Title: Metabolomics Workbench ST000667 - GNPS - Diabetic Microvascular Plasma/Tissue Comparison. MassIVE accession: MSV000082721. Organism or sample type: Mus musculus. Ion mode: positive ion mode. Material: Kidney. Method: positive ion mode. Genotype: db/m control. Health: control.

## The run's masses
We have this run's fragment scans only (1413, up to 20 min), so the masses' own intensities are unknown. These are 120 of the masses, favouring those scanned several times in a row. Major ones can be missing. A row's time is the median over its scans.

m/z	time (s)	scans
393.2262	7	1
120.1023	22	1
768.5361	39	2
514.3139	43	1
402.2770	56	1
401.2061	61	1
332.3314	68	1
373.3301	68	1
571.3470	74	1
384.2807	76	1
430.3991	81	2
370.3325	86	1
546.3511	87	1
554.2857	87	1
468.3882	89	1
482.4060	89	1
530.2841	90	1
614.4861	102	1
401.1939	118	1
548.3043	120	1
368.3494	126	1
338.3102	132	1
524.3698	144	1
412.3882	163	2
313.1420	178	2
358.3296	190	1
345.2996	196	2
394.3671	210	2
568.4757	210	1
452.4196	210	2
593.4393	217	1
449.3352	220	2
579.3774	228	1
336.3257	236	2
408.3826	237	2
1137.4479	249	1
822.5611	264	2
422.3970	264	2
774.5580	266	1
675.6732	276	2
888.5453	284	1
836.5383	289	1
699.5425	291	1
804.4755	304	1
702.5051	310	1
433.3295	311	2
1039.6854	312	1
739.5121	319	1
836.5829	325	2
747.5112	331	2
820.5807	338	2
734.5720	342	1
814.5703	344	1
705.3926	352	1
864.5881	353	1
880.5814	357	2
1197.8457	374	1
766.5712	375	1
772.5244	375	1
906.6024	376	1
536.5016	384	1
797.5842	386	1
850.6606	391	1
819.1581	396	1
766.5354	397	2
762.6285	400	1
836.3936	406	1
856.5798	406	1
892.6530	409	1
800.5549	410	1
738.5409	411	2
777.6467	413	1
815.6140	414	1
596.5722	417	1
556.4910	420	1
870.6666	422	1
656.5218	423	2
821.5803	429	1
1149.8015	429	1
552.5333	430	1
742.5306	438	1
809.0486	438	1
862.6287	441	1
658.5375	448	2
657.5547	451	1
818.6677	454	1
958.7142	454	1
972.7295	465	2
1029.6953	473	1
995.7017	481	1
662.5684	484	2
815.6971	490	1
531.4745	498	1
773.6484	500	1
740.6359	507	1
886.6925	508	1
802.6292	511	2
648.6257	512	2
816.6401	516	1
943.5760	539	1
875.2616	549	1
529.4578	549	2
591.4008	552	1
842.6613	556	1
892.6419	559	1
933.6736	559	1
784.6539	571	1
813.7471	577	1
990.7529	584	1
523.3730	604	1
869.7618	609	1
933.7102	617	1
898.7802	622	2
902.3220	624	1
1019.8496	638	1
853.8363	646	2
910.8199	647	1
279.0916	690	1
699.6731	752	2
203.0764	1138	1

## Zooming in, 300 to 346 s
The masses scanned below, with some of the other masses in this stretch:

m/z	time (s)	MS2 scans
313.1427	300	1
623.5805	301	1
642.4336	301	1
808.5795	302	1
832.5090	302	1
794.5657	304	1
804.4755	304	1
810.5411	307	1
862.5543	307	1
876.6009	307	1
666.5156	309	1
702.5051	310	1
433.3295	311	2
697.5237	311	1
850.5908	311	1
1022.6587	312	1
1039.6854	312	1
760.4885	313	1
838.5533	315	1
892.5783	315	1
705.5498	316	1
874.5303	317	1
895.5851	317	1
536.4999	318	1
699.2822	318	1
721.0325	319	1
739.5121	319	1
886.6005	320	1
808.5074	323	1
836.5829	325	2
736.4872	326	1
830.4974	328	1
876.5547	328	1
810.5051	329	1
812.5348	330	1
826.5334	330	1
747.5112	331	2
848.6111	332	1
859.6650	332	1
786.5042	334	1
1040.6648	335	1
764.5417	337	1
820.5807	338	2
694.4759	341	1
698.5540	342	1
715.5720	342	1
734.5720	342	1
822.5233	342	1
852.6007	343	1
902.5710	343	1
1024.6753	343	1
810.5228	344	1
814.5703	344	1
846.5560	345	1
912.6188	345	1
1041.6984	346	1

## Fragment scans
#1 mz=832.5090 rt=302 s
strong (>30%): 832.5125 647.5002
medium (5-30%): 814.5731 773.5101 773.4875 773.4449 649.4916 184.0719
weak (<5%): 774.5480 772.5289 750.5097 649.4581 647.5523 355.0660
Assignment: Fragments are those of a phosphatidylserine. Mass fits PS 40:8, C46H74NO10P, as [M+H]+.
Peaks:
  832.5125: C46H75NO10P+ (precursor)
  773.5101: C45H74O8P+ (CHNO2 lost)

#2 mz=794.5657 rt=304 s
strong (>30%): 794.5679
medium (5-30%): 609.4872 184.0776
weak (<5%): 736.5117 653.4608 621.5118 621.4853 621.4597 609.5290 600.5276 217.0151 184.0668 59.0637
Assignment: Ion C45H81NO8P+, likely [M+H]+ of C45H80NO8P; structure open. Likely class: Glycerophospholipids.
Peaks:
  794.5679: C45H81NO8P+ (precursor)
  621.4853: C34H70O7P+
  609.5290: C44H67N+•

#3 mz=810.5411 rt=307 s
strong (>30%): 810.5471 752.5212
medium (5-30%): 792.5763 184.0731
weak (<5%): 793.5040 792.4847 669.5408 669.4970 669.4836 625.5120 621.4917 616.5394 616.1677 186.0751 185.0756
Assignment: Ion formula probably C48H77NO7P+.

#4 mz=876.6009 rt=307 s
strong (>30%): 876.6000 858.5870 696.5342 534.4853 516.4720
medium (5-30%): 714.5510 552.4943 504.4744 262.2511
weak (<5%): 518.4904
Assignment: Ion formula probably C46H86NO14+.

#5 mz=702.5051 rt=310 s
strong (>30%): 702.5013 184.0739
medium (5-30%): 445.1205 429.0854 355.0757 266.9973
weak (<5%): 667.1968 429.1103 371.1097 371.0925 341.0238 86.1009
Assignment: phosphatidylcholine; PC 30:2; C38H72NO8P; [M+H]+.
Peaks:
  702.5013: C38H73NO8P+ (precursor)
  184.0739: C5H15NO4P+

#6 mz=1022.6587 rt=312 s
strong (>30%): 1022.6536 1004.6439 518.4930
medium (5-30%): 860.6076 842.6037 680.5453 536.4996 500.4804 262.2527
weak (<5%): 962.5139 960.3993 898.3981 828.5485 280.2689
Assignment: Mass differences fit C6H10O5 to 860.6076, C6H12O6 to 842.6037. No formula scored well. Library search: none.

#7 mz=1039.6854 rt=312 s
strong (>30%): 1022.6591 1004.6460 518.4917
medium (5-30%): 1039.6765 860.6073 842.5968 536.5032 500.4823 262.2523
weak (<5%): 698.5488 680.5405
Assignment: [M+NH4]+ of C52H95NO18; a weak lead is CCCCCCCCCC=CCCC=CC(O)C(COC1OC(CO)C(OC2OC(CO)C(OC3OC(CO)C(O)C(O)C3O)C(O)C2O)C(O)C1O)NC(=O)CCCCCCCCCCCCCCC or something close to it. Likely class: Sphingolipids.
Peaks:
  1022.6591: C52H96NO18+ (NH3 lost)
  860.6073: C46H86NO13+
  842.5968: C46H84NO12+
  518.4917: C34H64NO2+
  500.4823: C34H62NO+
  262.2523: C18H32N+
Ranked candidates for C52H95NO18 [M+NH4]+:
  CCCCCCCCCC=CCCC=CC(O)C(COC1OC(CO)C(OC2OC(CO)C(OC3OC(CO)C(O)C(O)C3O)C(O)C2O)C(O)C1O)NC(=O)CCCCCCCCCCCCCCC (0.28)
  iGb3Cer d18:0/16:2, CCCC=CCC=CCCCCCCCC(=O)NC(COC1OC(CO)C(OC2OC(CO)C(O)C(OC3OC(CO)C(O)C(O)C3O)C2O)C(O)C1O)C(O)CCCCCCCCCCCCCCC (0.08)
  other (0.64)

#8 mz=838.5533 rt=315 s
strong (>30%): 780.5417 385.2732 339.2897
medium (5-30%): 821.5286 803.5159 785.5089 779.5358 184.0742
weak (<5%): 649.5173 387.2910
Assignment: Ion formula probably C46H81NO10P+.
Peaks:
  821.5286: C46H78O10P+ (NH3 lost)
  785.5089: C46H74O8P+ (2 H2O + NH3 lost)
  339.2897: C21H39O3+
  184.0742: C5H15NO4P+

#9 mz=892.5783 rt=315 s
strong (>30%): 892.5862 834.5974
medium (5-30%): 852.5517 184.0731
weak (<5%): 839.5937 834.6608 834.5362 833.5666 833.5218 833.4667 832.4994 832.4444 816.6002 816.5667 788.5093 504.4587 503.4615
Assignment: Level 4: C53H83NO8P+.
Peaks:
  892.5862: C53H83NO8P+ (precursor)
  852.5517: C50H79NO8P+ (C3H4 lost)
  504.4587: C36H58N+
  184.0731: C5H15NO4P+

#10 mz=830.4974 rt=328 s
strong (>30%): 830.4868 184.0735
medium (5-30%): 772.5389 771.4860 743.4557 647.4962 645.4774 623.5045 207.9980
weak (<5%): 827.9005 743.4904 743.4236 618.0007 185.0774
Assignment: Ion formula C44H74NNaO10P+; adduct and structure open. Likely class: Glycerophospholipids.
Peaks:
  830.4868: C44H74NNaO10P+ (precursor)
  743.4236: C40H65NaO9P+ (C4H9NO lost)
  207.9980: C3H8NNaO6P+

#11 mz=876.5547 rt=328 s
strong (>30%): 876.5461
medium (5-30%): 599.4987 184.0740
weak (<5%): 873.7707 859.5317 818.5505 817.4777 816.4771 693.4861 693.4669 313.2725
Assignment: Precursor ion composition C45H83NO13P+; no structure assigned.
Peaks:
  859.5317: C45H80O13P+ (NH3 lost)
  818.5505: C43H81NO11P+ (C2H2O2 lost)
  693.4861: C40H70O7P+
  313.2725: C19H37O3+
  184.0740: C5H15NO4P+

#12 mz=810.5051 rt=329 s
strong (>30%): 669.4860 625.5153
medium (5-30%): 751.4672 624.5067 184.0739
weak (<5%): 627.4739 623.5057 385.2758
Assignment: The ion is best explained as C47H73NO8P+.
Peaks:
  751.4672: C45H68O7P+ (C2H5NO lost)
  184.0739: C5H15NO4P+

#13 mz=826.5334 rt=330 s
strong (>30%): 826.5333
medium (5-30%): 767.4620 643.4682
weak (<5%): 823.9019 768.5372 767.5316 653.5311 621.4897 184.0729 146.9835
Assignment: Ion C46H78NNaO8P+, likely [M+Na]+ of C46H78NO8P; structure open. Likely class: Glycerophospholipids.
Peaks:
  826.5333: C46H78NNaO8P+ (precursor)
  767.4620: C43H69NaO8P+ (C3H9N lost)
  146.9835: C4H4O4P+

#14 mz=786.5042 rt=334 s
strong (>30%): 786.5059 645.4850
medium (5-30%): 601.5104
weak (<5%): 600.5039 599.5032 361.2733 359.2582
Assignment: Level 3: PE 40:9 | C45H72NO8P | [M+H]+.

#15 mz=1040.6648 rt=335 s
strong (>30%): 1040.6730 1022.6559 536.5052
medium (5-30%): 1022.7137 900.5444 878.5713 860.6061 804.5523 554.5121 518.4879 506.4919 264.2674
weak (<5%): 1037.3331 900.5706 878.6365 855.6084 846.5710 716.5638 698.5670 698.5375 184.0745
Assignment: Mass differences fit H2O to 1022.6559, C6H12O6 to 860.6061. No formula scored well. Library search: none.

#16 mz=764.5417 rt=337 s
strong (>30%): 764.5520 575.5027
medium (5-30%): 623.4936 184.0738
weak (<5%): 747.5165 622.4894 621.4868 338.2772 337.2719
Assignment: Ion formula probably C40H79NO10P+. This ion alone may not settle the call.
Peaks:
  764.5520: C40H79NO10P+ (precursor)
  747.5165: C40H76O10P+ (NH3 lost)
  621.4868: C34H70O7P+
  575.5027: C37H67O4+
  184.0738: C5H15NO4P+

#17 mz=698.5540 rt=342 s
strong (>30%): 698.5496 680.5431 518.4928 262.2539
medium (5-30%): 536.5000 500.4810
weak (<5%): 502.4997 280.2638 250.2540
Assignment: Ion formula C40H76NO8+; adduct and structure open. Likely class: Sphingolipids.
Peaks:
  698.5496: C40H76NO8+ (precursor)
  680.5431: C40H74NO7+ (H2O lost)
  518.4928: C34H64NO2+
  500.4810: C34H62NO+
  262.2539: C18H32N+

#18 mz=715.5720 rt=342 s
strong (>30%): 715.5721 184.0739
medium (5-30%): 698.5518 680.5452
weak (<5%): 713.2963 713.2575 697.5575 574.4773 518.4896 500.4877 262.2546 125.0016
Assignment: Fragments are those of a sphingomyelin. Mass fits SM 35:2;O2, C40H79N2O6P, as [M+H]+. Sum composition; the individual chains are not resolved.
Peaks:
  715.5721: C40H80N2O6P+ (precursor)
  698.5518: C40H77NO6P+ (NH3 lost)
  262.2546: C18H32N+
  184.0739: C5H15NO4P+

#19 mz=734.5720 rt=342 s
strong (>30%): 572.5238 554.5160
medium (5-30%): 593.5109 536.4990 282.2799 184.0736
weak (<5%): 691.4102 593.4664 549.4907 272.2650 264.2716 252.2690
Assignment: Ion C40H80NO10+, likely [M+H]+ of C40H79NO10; structure open. Likely class: Sphingolipids.
Peaks:
  593.5109: C37H69O5+
  572.5238: C34H70NO5+
  554.5160: C34H68NO4+
  536.4990: C38H64O+•
  282.2799: C18H36NO+

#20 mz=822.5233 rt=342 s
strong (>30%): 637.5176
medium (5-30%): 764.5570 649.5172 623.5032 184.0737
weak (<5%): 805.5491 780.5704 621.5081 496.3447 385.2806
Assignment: phosphatidylserine; PS 39:6; C45H76NO10P; [M+H]+.

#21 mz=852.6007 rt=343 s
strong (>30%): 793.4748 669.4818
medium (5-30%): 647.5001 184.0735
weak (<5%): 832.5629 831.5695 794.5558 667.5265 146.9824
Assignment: Ion formula probably C48H85NO9P+. What was isolated is the M+2 isotope of that ion.

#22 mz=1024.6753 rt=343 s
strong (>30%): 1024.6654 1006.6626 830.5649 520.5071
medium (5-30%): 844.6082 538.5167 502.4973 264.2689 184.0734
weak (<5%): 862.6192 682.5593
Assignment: Ion formula C52H98NO18+; adduct and structure open. This ion alone may not settle the call.
Peaks:
  1006.6626: C52H96NO17+ (H2O lost)
  830.5649: C44H80NO13+
  502.4973: C34H64NO+
  264.2689: C18H34N+

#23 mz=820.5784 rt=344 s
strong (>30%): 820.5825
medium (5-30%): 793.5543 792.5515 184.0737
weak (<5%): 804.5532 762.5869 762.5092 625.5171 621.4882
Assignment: The ion is best explained as C47H83NO8P+.
Peaks:
  820.5825: C47H83NO8P+ (precursor)
  792.5515: C45H79NO8P+ (C2H4 lost)
  762.5092: C43H73NO8P+ (C4H10 lost)
  184.0737: C5H15NO4P+

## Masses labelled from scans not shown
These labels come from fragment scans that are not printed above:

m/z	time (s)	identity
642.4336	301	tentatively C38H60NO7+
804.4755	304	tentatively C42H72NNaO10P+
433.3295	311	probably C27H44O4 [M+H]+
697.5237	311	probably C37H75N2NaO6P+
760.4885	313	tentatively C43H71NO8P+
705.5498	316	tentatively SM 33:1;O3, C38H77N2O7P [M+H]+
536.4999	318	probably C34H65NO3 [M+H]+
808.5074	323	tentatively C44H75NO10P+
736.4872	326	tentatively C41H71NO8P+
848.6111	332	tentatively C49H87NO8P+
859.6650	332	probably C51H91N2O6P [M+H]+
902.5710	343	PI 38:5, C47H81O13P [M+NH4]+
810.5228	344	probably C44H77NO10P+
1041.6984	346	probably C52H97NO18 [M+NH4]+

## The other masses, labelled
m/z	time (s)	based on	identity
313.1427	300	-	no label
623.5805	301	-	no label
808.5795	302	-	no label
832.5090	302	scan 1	PS 40:8, C46H74NO10P [M+H]+
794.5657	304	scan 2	probably C45H80NO8P [M+H]+
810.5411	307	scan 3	tentatively C48H77NO7P+
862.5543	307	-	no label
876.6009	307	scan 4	tentatively C46H86NO14+
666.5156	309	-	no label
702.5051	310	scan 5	PC 30:2, C38H72NO8P [M+H]+
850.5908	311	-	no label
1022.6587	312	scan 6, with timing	probably [M+H]+ of the molecule that gives 1039.6854 (C52H95NO18)
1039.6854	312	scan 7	tentatively CCCCCCCCCC=CCCC=CC(O)C(COC1OC(CO)C(OC2OC(CO)C(OC3OC(CO)C(O)C(O)C3O)C(O)C2O)C(O)C1O)NC(=O)CCCCCCCCCCCCCCC or an isomer, C52H95NO18 [M+NH4]+
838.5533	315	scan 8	tentatively C46H81NO10P+
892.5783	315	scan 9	C53H83NO8P+
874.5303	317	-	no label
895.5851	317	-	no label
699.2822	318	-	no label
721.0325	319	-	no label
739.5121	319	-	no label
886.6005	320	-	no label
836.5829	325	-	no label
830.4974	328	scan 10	C44H74NNaO10P+
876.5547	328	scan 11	C45H83NO13P+
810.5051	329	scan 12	C47H73NO8P+
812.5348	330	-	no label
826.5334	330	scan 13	probably C46H78NO8P [M+Na]+
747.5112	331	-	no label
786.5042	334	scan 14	PE 40:9, C45H72NO8P [M+H]+
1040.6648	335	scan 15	no label
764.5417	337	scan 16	tentatively C40H79NO10P+
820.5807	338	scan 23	C47H83NO8P+
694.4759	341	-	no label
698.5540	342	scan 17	C40H76NO8+
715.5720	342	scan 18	SM 35:2;O2, C40H79N2O6P [M+H]+
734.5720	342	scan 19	probably C40H79NO10 [M+H]+
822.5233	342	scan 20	PS 39:6, C45H76NO10P [M+H]+
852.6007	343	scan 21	perhaps an isotope peak of C48H85NO9P+
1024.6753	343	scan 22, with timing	probably [M+H]+ of the molecule that gives 1041.6984 (C52H97NO18)
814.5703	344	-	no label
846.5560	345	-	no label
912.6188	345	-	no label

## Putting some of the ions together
- At 312 s, 2 masses probably come from one molecule, tentatively CCCCCCCCCC=CCCC=CC(O)C(COC1OC(CO)C(OC2OC(CO)C(OC3OC(CO)C(O)C(O)C3O)C(O)C2O)C(O)C1O)NC(=O)CCCCCCCCCCCCCCC or an isomer (C52H95NO18): 1039.6854 [M+NH4]+ and 1022.6587 [M+H]+.
- At 346 s, 2 masses probably come from one molecule, C52H97NO18: 1041.6984 [M+NH4]+ and 1024.6753 [M+H]+.